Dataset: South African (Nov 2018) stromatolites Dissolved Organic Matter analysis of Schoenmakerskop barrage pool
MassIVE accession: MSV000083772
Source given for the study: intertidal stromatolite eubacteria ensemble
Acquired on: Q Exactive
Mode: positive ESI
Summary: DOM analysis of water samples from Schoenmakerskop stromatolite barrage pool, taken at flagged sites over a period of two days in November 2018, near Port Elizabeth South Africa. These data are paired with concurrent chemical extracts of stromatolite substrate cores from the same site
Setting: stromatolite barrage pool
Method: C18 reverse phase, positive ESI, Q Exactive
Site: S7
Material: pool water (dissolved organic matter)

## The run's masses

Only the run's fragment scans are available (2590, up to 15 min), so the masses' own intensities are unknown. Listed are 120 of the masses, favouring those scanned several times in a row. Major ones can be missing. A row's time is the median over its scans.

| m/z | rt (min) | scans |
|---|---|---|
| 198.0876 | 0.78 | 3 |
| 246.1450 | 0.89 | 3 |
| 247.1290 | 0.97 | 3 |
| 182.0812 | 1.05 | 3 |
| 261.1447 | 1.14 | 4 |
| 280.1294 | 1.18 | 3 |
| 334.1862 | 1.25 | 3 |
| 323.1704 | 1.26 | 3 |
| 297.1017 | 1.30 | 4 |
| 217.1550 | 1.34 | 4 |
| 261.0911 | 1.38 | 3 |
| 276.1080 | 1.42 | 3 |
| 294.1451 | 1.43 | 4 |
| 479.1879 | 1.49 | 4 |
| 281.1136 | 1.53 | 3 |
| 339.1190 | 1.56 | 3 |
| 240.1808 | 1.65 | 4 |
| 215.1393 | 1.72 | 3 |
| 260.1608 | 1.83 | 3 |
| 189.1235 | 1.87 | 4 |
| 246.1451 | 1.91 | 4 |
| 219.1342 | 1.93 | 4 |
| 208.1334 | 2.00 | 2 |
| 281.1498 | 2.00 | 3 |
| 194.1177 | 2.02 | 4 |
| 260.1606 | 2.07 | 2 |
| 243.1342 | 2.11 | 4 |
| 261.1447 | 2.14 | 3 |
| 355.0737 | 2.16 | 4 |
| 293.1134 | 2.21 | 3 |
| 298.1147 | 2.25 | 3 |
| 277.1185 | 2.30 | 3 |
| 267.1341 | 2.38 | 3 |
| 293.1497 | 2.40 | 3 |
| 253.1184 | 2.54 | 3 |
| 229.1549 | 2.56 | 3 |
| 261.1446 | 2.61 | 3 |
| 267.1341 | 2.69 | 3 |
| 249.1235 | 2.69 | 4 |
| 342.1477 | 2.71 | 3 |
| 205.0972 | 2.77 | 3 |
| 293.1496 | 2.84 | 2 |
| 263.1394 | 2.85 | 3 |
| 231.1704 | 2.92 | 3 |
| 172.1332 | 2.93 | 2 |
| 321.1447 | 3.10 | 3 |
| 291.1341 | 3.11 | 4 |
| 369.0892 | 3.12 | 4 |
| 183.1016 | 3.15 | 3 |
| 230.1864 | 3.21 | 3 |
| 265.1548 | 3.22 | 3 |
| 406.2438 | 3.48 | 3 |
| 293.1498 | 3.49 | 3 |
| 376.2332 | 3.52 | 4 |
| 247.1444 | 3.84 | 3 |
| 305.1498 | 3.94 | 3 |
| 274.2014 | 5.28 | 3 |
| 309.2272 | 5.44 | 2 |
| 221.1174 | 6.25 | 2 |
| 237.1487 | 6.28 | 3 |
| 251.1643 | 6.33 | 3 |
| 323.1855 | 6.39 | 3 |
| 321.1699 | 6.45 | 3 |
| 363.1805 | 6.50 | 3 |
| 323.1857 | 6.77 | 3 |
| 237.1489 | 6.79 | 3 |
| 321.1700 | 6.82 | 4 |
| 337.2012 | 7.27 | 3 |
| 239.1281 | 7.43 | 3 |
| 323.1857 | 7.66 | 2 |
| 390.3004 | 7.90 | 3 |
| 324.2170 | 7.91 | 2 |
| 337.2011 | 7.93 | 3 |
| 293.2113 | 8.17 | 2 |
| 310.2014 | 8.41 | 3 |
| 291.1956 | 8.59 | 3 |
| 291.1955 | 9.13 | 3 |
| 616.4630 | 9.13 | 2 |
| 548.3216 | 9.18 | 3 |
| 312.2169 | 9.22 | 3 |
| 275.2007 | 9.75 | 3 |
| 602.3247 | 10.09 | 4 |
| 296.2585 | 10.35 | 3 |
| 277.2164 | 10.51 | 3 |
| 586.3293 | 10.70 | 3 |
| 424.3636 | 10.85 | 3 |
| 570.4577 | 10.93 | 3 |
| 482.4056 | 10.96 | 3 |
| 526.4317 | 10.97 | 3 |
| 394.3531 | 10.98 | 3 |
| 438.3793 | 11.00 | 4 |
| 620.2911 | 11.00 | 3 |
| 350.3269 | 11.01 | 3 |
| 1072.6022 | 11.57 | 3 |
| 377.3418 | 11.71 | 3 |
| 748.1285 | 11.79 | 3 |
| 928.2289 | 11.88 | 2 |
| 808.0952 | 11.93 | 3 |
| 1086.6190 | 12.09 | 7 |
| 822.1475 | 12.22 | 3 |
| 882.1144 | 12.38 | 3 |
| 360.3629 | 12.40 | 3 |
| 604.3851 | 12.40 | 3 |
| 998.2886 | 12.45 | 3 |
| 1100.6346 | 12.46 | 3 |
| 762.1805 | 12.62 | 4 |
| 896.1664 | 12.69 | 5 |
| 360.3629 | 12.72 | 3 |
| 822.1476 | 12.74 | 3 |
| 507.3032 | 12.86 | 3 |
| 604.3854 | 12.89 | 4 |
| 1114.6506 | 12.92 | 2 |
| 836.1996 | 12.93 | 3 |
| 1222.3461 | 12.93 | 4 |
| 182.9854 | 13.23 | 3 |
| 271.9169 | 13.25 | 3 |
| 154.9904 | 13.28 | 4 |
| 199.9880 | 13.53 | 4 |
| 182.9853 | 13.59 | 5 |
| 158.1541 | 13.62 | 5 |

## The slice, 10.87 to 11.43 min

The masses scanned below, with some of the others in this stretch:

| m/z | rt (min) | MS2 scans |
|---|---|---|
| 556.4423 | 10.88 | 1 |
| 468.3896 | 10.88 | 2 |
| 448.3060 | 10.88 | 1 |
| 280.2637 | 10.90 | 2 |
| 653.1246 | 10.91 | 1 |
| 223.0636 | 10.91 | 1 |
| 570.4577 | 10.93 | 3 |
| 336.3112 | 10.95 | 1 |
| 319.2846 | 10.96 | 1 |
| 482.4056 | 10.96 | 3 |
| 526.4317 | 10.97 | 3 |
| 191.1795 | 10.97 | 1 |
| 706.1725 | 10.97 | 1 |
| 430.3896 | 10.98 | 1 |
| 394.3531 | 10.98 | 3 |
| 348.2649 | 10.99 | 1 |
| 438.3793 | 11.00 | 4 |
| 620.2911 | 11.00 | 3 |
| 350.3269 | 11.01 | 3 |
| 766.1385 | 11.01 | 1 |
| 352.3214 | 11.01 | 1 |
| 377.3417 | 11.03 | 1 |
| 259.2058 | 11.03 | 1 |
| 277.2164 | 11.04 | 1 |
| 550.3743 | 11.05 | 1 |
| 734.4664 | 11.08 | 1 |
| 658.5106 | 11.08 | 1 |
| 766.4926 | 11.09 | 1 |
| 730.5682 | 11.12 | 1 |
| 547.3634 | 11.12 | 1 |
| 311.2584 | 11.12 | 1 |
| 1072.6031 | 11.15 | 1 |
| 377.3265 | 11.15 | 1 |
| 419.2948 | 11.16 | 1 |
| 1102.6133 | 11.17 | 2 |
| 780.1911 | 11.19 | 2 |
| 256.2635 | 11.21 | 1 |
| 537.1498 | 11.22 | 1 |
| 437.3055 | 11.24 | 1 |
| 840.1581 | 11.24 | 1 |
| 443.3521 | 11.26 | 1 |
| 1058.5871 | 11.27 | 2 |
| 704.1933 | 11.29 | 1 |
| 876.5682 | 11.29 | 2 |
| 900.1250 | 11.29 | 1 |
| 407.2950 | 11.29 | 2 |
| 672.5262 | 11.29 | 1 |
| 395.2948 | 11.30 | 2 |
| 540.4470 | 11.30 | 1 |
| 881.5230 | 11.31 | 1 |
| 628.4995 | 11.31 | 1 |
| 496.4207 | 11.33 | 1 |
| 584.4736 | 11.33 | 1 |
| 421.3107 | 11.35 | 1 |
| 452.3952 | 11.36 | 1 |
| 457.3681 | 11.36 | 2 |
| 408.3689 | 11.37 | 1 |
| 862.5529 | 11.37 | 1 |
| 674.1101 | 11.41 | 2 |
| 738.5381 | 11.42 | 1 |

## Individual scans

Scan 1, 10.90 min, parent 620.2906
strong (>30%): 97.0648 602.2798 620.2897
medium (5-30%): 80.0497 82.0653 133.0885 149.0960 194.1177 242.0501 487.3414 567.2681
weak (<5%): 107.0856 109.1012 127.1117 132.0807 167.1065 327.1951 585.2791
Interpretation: The ion is best explained as C28H46NO14+.
Fragment ions: 620.2897 C28H46NO14+ (precursor) | 602.2798 C28H44NO13+ (loss of H2O) | 585.2791 C28H43NO12+• | 567.2681 C28H41NO11+• | 327.1951 C21H27O3+ | 242.0501 C6H12NO9+ | 194.1177 C11H16NO2+ | 167.1065 C10H15O2+ | 149.0960 C10H13O+ | 132.0807 C9H10N+ | 127.1117 C8H15O+ | 109.1012 C8H13+ | 107.0856 C8H11+ | 97.0648 C6H9O+ | 82.0653 C5H8N+ | 80.0497 C5H6N+

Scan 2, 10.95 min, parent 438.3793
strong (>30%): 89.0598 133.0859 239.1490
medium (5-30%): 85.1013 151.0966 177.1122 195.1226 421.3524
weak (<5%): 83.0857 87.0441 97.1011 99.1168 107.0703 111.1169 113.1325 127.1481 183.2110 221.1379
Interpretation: Ion C23H52NO6+, likely [M+NH4]+ of C23H48O6; structure open. (p = 0.99). Likely class: Organooxygen compounds.
Fragment ions: 421.3524 C23H49O6+ (loss of NH3) | 239.1490 C10H23O6+ (loss of C13H29N) | 195.1226 C8H19O5+ | 151.0966 C6H15O4+ | 85.1013 C6H13+

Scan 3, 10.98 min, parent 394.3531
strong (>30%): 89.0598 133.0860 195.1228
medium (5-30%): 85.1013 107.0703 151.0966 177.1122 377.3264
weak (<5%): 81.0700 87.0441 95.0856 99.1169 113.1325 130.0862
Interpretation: Ion C21H48NO5+, likely [M+NH4]+ of C21H44O5; structure open. (p = 0.97).
Fragment ions: 377.3264 C21H45O5+ (loss of NH3) | 195.1228 C8H19O5+ (loss of C13H29N) | 151.0966 C6H15O4+ | 107.0703 C4H11O3+ | 85.1013 C6H13+
Structure candidates for C21H44O5 [M+NH4]+, most likely first: 2-[2-[2-(2-tridecoxyethoxy)ethoxy]ethoxy]ethanol, CCCCCCCCCCCCCOCCOCCOCCOCCO: 13% | 2-[2-[2-(2-tridecan-7-yloxyethoxy)ethoxy]ethoxy]ethanol, CCCCCCC(CCCCCC)OCCOCCOCCOCCO: 6% | CCCCCCCCCCCC(C)OCCOCCOCCOCCO (in silico): 4% | not listed: 77%

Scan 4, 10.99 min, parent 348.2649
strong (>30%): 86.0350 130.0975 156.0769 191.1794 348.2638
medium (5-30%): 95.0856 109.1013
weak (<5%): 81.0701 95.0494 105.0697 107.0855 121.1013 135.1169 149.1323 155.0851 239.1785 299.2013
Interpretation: Best ion formula, uncertain: C20H34N3O2+. (p = 0.79).
Fragment ions: 348.2638 C20H34N3O2+ (precursor) | 191.1794 C14H23+ (loss of C6H11N3O2) | 156.0769 C6H10N3O2+ (loss of C14H24) | 135.1169 C10H15+ | 130.0975 C5H12N3O+ | 109.1013 C8H13+ | 95.0856 C7H11+

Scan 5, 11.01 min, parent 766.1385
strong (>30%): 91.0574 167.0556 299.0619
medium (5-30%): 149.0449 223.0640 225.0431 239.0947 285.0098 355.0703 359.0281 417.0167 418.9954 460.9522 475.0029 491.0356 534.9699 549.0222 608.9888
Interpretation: Reads as siloxane background ion. (p = 0.95)

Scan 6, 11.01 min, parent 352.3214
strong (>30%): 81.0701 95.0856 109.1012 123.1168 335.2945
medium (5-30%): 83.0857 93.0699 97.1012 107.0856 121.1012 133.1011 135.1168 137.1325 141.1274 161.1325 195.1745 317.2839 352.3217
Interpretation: Tentatively the lipid FA 22:3 (C22H38O2, [M+NH4]+). (p = 0.55).
Fragment ions: 352.3217 C22H42NO2+ (precursor) | 335.2945 C22H39O2+ (loss of NH3) | 317.2839 C22H37O+ (loss of H2O + NH3) | 195.1745 C13H23O+ (loss of C9H19NO) | 161.1325 C12H17+ | 141.1274 C9H17O+ | 137.1325 C10H17+ | 135.1168 C10H15+ | 123.1168 C9H15+ | 109.1012 C8H13+ | 107.0856 C8H11+ | 97.1012 C7H13+ | 95.0856 C7H11+ | 93.0699 C7H9+ | 83.0857 C6H11+ | 81.0701 C6H9+

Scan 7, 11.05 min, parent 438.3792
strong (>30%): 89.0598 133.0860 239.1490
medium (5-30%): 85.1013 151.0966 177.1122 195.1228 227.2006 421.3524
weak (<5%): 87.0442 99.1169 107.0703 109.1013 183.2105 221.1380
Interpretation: Ion C23H52NO6+, likely [M+NH4]+ of C23H48O6; structure open. (p = 0.94).
Fragment ions: 421.3524 C23H49O6+ (loss of NH3) | 239.1490 C10H23O6+ (loss of C13H29N) | 227.2006 C14H27O2+ | 195.1228 C8H19O5+ | 151.0966 C6H15O4+ | 85.1013 C6H13+
Structure candidates for C23H48O6 [M+NH4]+, most likely first: 2-[2-[2-[2-(2-tridecoxyethoxy)ethoxy]ethoxy]ethoxy]ethanol, CCCCCCCCCCCCCOCCOCCOCCOCCOCCO: 22% | CCCCCCCCCCCC(C)OCCOCCOCCOCCOCCO (in silico): 5% | not listed: 73%

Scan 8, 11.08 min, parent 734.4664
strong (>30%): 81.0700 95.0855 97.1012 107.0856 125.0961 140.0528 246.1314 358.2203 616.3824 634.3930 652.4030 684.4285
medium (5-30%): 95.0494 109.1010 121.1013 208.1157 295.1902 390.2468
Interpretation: By mass alone: 125.0961 C8H13O+, 109.1010 C8H13+, 107.0856 C8H11+, 97.1012 C7H13+, 95.0855 C7H11+, 95.0494 C6H7O+, 81.0700 C6H9+. Formula candidates: C41H68NO8S+, score 0.10. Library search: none.

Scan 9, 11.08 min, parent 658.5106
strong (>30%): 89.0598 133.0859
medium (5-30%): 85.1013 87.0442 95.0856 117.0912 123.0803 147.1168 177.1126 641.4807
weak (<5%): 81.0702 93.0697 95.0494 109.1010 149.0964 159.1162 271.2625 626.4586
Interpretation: Ion C33H72NO11+, likely [M+NH4]+ of C33H68O11; structure open. (p = 0.74).
Fragment ions: 177.1126 C8H17O4+ | 159.1162 C12H15+ | 149.0964 C10H13O+ | 147.1168 C11H15+ | 117.0912 C6H13O2+ | 109.1010 C8H13+ | 95.0856 C7H11+ | 93.0697 C7H9+ | 89.0598 C4H9O2+ | 87.0442 C4H7O2+ | 85.1013 C6H13+ | 81.0702 C6H9+
Structure candidates for C33H68O11 [M+NH4]+, most likely first: C13-Alcohol-10-ethoxylate, CCCCCCCCCCCCCOCCOCCOCCOCCOCCOCCOCCOCCOCCOCCO: 22% | CCCCCCCCCCCC(C)OCCOCCOCCOCCOCCOCCOCCOCCOCCOCCO: 20% | CC(C)CCCCCCCCCCOCCOCCOCCOCCOCCOCCOCCOCCOCCOCCO: 5% | not listed: 53%

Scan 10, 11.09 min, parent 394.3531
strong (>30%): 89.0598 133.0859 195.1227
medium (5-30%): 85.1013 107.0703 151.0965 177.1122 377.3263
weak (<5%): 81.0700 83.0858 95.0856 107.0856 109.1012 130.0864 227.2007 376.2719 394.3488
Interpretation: Ion C21H48NO5+, likely [M+NH4]+ of C21H44O5; structure open. (p = 0.97). Likely class: Organooxygen compounds.
Fragment ions: 394.3488 C21H48NO5+ (precursor) | 377.3263 C21H45O5+ (loss of NH3) | 195.1227 C8H19O5+ (loss of C13H29N) | 151.0965 C6H15O4+ | 107.0703 C4H11O3+ | 85.1013 C6H13+
Structure candidates for C21H44O5 [M+NH4]+, most likely first: 2-[2-[2-(2-tridecoxyethoxy)ethoxy]ethoxy]ethanol, CCCCCCCCCCCCCOCCOCCOCCOCCO: 13% | 2-[2-[2-(2-tridecan-7-yloxyethoxy)ethoxy]ethoxy]ethanol, CCCCCCC(CCCCCC)OCCOCCOCCOCCO: 6% | CCCCCCCCCCCC(C)OCCOCCOCCOCCO (in silico): 4% | not listed: 77%

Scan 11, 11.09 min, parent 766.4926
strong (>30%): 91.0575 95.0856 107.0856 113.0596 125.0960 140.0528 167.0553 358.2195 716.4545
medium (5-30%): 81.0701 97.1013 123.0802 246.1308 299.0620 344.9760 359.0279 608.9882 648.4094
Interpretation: By mass alone: 125.0960 C8H13O+, 113.0596 C6H9O2+, 107.0856 C8H11+, 97.1013 C7H13+, 95.0856 C7H11+, 81.0701 C6H9+. No confident formula. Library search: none.

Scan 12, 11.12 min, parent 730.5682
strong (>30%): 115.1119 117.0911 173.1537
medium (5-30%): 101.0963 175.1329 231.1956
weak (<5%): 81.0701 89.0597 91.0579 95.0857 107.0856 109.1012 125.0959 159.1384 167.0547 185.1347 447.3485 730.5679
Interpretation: Ion C37H80NO12+, likely [M+NH4]+ of C37H76O12; structure open. (p = 0.89).
Fragment ions: 730.5679 C37H80NO12+ (precursor) | 231.1956 C13H27O3+ | 175.1329 C9H19O3+ | 173.1537 C10H21O2+ | 167.0547 C5H11O6+ | 117.0911 C6H13O2+ | 115.1119 C7H15O+ | 109.1012 C8H13+ | 107.0856 C8H11+ | 101.0963 C6H13O+ | 89.0597 C4H9O2+ | 81.0701 C6H9+
Structure candidates for C37H76O12 [M+NH4]+, most likely first: CCCCOCC(C)OCC(C)OCC(C)OCC(C)OCC(C)OCC(C)OCC(C)OCC(C)OCC(C)OCC(C)OCC(C)O: 38% | CCCCOC(C)COC(C)COC(C)COC(C)COC(C)COC(C)COC(C)COC(C)COC(C)COC(C)COC(C)CO: 13% | CCCCOCCCOCCCOCCCOCCCOCCCOCCCOCCCOCCCOCCCOCCCOCCCO: 3% | not listed: 46%

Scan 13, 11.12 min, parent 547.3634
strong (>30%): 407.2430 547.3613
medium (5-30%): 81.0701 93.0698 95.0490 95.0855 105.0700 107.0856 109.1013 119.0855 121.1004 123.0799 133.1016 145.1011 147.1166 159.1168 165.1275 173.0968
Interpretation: Composition C32H51O7+; not identified further. (p = 0.97).
Fragment ions: 547.3613 C32H51O7+ (precursor) | 407.2430 C23H35O6+ (loss of C9H16O) | 173.0968 C12H13O+ | 165.1275 C11H17O+ | 159.1168 C12H15+ | 147.1166 C11H15+ | 145.1011 C11H13+ | 119.0855 C9H11+ | 109.1013 C8H13+ | 107.0856 C8H11+ | 105.0700 C8H9+ | 95.0855 C7H11+ | 95.0490 C6H7O+ | 93.0698 C7H9+ | 81.0701 C6H9+

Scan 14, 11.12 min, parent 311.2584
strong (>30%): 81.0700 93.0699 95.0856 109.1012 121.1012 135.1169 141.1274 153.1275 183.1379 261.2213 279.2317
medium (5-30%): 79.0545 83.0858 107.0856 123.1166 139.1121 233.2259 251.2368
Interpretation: Tentatively the lipid FA 18:2;O methyl ester (C19H34O3, [M+H]+). (p = 0.75).
Fragment ions: 279.2317 C18H31O2+ (loss of CH4O) | 261.2213 C18H29O+ | 251.2368 C17H31O+ (loss of C2H4O2) | 233.2259 C17H29+ (loss of C2H6O3) | 183.1379 C11H19O2+ (loss of C8H16O) | 153.1275 C10H17O+ (loss of C9H18O2) | 141.1274 C9H17O+ (loss of C10H18O2) | 139.1121 C9H15O+ (loss of C10H20O2) | 135.1169 C10H15+ (loss of C9H20O3) | 123.1166 C9H15+ (loss of C10H20O3) | 109.1012 C8H13+ | 107.0856 C8H11+ | 95.0856 C7H11+ | 93.0699 C7H9+ | 83.0858 C6H11+ | 81.0700 C6H9+ | 79.0545 C6H7+

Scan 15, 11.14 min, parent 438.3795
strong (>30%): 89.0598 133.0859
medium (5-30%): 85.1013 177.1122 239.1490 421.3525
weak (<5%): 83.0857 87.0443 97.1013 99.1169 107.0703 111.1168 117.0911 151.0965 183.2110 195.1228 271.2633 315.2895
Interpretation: Ion C23H52NO6+, likely [M+NH4]+ of C23H48O6; structure open. (p = 0.99).
Fragment ions: 421.3525 C23H49O6+ (loss of NH3) | 239.1490 C10H23O6+ (loss of C13H29N) | 151.0965 C6H15O4+ | 85.1013 C6H13+

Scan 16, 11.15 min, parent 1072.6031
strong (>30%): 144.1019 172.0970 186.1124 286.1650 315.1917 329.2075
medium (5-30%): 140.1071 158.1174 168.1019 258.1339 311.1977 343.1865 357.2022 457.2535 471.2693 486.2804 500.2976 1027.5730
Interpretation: Ion C50H86N7O18+, likely [M+NH4]+ of C50H82N6O18; structure open. (p = 0.90). Likely class: Peptidomimetics.
Fragment ions: 311.1977 C17H23N6+ | 286.1650 C14H24NO5+ | 258.1339 C12H20NO5+ | 186.1124 C9H16NO3+ | 172.0970 C8H14NO3+ | 168.1019 C9H14NO2+ | 158.1174 C8H16NO2+ | 144.1019 C7H14NO2+ | 140.1071 C8H14NO+

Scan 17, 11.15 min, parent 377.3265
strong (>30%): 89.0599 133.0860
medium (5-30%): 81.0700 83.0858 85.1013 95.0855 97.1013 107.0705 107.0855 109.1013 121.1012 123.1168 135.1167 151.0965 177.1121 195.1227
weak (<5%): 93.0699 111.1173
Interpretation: Tentatively 2-[2-[2-(2-tridecoxyethoxy)ethoxy]ethoxy]ethanol, CCCCCCCCCCCCCOCCOCCOCCOCCO or a related isomer (C21H44O5, [M+H]+). (p = 0.60).
Fragment ions: 195.1227 C8H19O5+ (loss of C13H26) | 151.0965 C6H15O4+ | 135.1167 C10H15+ | 123.1168 C9H15+ | 111.1173 C8H15+ | 109.1013 C8H13+ | 107.0855 C8H11+ | 107.0705 C4H11O3+ | 97.1013 C7H13+ | 95.0855 C7H11+ | 93.0699 C7H9+ | 85.1013 C6H13+ | 83.0858 C6H11+ | 81.0700 C6H9+

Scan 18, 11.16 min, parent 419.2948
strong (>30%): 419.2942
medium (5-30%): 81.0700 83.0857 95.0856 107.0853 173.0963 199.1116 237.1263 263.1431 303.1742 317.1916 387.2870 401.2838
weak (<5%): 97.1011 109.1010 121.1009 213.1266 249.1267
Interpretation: Best ion formula, uncertain: C29H39O2+. (p = 0.68).
Fragment ions: 419.2942 C29H39O2+ (precursor) | 401.2838 C29H37O+ (loss of H2O) | 303.1742 C22H23O+ (loss of C7H16O) | 263.1431 C19H19O+ (loss of C10H20O) | 249.1267 C18H17O+ (loss of C11H22O) | 213.1266 C15H17O+ | 199.1116 C14H15O+ | 173.0963 C12H13O+ | 109.1010 C8H13+ | 107.0853 C8H11+ | 97.1011 C7H13+ | 95.0856 C7H11+ | 83.0857 C6H11+ | 81.0700 C6H9+

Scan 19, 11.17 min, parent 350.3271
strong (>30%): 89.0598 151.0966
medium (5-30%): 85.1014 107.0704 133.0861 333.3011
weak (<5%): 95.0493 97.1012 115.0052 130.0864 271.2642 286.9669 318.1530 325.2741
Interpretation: Ion C19H44NO4+, likely [M+NH4]+ of C19H40O4; structure open. (p = 0.93).
Fragment ions: 151.0966 C6H15O4+ (loss of C13H29N) | 107.0704 C4H11O3+ | 85.1014 C6H13+
Structure candidates for C19H40O4 [M+NH4]+, most likely first: 2-[2-(2-tridecoxyethoxy)ethoxy]ethanol, CCCCCCCCCCCCCOCCOCCOCCO: 50% | 2-[2-(2-tridecan-2-yloxyethoxy)ethoxy]ethanol, CCCCCCCCCCCC(C)OCCOCCOCCO: 9% | not listed: 41%

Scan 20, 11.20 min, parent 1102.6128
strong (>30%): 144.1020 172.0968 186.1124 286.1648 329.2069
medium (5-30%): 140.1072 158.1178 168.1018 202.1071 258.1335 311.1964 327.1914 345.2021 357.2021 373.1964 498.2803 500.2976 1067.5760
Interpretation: Precursor loses H2O + NH3 to 1067.5760. By mass alone: 172.0968 C8H14NO3+, 158.1178 C8H16NO2+, 144.1020 C7H14NO2+, 140.1072 C8H14NO+. No confident formula. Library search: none.

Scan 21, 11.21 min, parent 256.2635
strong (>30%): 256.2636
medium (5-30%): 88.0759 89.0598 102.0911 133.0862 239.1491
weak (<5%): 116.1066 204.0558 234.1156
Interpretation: Composition C16H34NO+; not identified further. A better scan would help confirm this.

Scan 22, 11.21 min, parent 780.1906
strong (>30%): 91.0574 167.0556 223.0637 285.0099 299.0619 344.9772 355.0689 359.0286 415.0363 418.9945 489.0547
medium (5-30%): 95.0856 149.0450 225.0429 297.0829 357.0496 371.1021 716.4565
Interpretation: Reads as siloxane background ion. (p = 0.95)

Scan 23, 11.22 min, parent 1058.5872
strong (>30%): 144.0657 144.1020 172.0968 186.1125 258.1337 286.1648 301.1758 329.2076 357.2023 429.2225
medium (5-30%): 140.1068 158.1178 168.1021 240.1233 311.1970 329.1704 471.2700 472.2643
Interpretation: Ion C49H84N7O18+, likely [M+NH4]+ of C49H80N6O18; structure open. (p = 0.97).
Fragment ions: 329.1704 C15H25N2O6+ | 301.1758 C14H25N2O5+ | 286.1648 C14H24NO5+ | 258.1337 C12H20NO5+ | 240.1233 C12H18NO4+ | 186.1125 C9H16NO3+ | 172.0968 C8H14NO3+ | 168.1021 C9H14NO2+ | 158.1178 C8H16NO2+ | 144.1020 C7H14NO2+ | 144.0657 C6H10NO3+ | 140.1068 C8H14NO+

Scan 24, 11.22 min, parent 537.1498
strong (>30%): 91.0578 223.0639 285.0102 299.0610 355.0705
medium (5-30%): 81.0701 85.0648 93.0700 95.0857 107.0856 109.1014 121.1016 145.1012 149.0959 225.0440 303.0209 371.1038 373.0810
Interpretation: Reads as siloxane background ion. (p = 0.95)

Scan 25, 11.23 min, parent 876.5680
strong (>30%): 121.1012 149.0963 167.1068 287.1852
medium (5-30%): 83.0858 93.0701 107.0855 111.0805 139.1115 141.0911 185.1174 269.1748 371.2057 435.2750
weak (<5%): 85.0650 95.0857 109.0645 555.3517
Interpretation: Best ion formula, uncertain: C45H82NO15+. (p = 0.82).
Fragment ions: 555.3517 C30H51O9+ | 435.2750 C25H39O6+ | 371.2057 C19H31O7+ | 287.1852 C15H27O5+ | 269.1748 C15H25O4+ | 185.1174 C10H17O3+ | 167.1068 C10H15O2+ | 149.0963 C10H13O+ | 141.0911 C8H13O2+ | 139.1115 C9H15O+ | 111.0805 C7H11O+ | 107.0855 C8H11+ | 95.0857 C7H11+ | 93.0701 C7H9+ | 83.0858 C6H11+

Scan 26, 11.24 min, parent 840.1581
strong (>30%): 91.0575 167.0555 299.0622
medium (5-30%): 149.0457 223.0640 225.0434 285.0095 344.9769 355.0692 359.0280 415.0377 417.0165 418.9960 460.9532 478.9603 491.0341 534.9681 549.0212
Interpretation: Reads as siloxane background ion. (p = 0.95)

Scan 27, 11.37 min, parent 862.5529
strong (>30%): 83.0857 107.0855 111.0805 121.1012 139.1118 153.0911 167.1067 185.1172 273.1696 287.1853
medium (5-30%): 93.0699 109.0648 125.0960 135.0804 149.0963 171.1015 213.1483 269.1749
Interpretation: Composition C44H80NO15+; not identified further. (p = 0.93).
Fragment ions: 287.1853 C15H27O5+ | 273.1696 C14H25O5+ | 269.1749 C15H25O4+ | 213.1483 C12H21O3+ | 185.1172 C10H17O3+ | 171.1015 C9H15O3+ | 167.1067 C10H15O2+ | 153.0911 C9H13O2+ | 149.0963 C10H13O+ | 139.1118 C9H15O+ | 135.0804 C9H11O+ | 125.0960 C8H13O+ | 111.0805 C7H11O+ | 109.0648 C7H9O+ | 107.0855 C8H11+ | 93.0699 C7H9+ | 83.0857 C6H11+

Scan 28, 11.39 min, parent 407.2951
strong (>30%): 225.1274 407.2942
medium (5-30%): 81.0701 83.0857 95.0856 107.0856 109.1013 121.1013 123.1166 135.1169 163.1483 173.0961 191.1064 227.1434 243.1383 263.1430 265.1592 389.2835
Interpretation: Composition C28H39O2+; not identified further. This ion alone may not settle the call. (p = 0.91).
Fragment ions: 407.2942 C28H39O2+ (precursor) | 389.2835 C28H37O+ (loss of H2O) | 265.1592 C19H21O+ (loss of C9H18O) | 263.1430 C19H19O+ (loss of C9H20O) | 243.1383 C16H19O2+ (loss of C12H20) | 227.1434 C16H19O+ (loss of C12H20O) | 225.1274 C16H17O+ (loss of C12H22O) | 191.1064 C12H15O2+ | 173.0961 C12H13O+ | 163.1483 C12H19+ | 135.1169 C10H15+ | 123.1166 C9H15+ | 109.1013 C8H13+ | 107.0856 C8H11+ | 95.0856 C7H11+ | 83.0857 C6H11+ | 81.0701 C6H9+

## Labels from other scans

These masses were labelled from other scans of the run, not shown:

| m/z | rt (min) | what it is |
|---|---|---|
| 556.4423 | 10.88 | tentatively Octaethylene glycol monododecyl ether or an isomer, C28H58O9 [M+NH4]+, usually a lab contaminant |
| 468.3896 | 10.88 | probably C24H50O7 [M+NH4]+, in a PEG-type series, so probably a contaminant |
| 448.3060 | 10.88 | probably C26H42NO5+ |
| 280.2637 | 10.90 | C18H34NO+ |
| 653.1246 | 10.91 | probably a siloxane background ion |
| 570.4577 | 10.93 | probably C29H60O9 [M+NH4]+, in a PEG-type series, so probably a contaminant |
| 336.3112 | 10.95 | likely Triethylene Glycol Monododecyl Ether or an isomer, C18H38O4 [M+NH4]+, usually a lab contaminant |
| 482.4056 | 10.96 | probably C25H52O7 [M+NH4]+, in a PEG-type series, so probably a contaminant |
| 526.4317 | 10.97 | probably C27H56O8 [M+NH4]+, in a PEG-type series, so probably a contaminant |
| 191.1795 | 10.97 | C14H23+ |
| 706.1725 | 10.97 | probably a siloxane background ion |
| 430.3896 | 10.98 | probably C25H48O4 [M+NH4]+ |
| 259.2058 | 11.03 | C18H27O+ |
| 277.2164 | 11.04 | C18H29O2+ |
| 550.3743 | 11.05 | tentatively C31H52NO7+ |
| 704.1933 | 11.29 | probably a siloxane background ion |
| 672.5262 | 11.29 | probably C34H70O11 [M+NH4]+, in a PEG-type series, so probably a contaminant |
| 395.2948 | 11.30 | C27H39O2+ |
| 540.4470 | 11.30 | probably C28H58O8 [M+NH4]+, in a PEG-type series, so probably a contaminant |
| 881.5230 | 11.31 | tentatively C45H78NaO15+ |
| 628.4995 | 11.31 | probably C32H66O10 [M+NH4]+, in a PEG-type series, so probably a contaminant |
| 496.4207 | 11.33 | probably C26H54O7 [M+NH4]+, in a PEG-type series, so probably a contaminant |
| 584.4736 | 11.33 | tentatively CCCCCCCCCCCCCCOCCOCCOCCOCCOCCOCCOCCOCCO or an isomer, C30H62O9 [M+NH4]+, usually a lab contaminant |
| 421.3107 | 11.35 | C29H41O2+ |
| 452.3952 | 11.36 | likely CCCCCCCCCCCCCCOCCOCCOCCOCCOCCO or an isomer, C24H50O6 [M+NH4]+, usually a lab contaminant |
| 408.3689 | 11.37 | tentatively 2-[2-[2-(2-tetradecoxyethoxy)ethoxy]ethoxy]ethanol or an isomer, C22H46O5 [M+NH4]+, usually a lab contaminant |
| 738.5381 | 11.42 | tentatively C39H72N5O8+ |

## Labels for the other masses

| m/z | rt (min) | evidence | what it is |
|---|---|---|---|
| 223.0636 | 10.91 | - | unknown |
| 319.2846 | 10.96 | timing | probably [M+H]+ of the molecule that gives 336.3112 (likely Triethylene Glycol Monododecyl Ether or an isomer), usually a lab contaminant |
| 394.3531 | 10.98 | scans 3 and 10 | probably C21H44O5 [M+NH4]+, in a PEG-type series, so probably a contaminant |
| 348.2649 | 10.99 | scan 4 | tentatively C20H34N3O2+ |
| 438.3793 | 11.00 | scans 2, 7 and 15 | probably C23H48O6 [M+NH4]+, in a PEG-type series, so probably a contaminant |
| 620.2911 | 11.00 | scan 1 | C28H46NO14+ |
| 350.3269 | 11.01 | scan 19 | probably C19H40O4 [M+NH4]+, in a PEG-type series, so probably a contaminant |
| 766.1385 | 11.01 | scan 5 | probably a siloxane background ion |
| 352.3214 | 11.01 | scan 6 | tentatively FA 22:3, C22H38O2 [M+NH4]+ |
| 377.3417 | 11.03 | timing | probably [M+H-2H2O]+ of the molecule that gives 430.3896 (C25H48O4) |
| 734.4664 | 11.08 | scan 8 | unknown |
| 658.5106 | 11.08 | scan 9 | probably C33H68O11 [M+NH4]+ |
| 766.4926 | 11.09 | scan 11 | unknown |
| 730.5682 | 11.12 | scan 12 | probably C37H76O12 [M+NH4]+ |
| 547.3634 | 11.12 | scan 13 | C32H51O7+ |
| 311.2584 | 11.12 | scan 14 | tentatively FA 18:2;O methyl ester, C19H34O3 [M+H]+ |
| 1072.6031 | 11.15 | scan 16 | probably C50H82N6O18 [M+NH4]+ |
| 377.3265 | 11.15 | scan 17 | tentatively 2-[2-[2-(2-tridecoxyethoxy)ethoxy]ethoxy]ethanol or an isomer, C21H44O5 [M+H]+, usually a lab contaminant |
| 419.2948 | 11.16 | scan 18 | tentatively C29H39O2+ |
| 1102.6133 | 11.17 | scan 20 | unknown |
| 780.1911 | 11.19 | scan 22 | probably a siloxane background ion |
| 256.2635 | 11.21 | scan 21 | probably C16H34NO+ |
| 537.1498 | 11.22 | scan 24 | probably a siloxane background ion |
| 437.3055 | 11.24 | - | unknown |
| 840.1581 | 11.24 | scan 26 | probably a siloxane background ion |
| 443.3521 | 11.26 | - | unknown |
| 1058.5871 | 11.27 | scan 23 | probably C49H80N6O18 [M+NH4]+ |
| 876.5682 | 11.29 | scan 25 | tentatively C45H82NO15+ |
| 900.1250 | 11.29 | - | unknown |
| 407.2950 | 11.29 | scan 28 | probably C28H39O2+ |
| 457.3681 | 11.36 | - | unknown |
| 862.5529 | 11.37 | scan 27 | C44H80NO15+ |
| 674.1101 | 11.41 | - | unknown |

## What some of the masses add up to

- At 10.95 min, 2 masses probably come from one molecule, likely Triethylene Glycol Monododecyl Ether or an isomer (C18H38O4), usually a lab contaminant: 336.3112 [M+NH4]+ and 319.2846 [M+H]+.
- At 10.98 min, 2 masses probably come from one molecule, C25H48O4: 430.3896 [M+NH4]+ and 377.3417 [M+H-2H2O]+.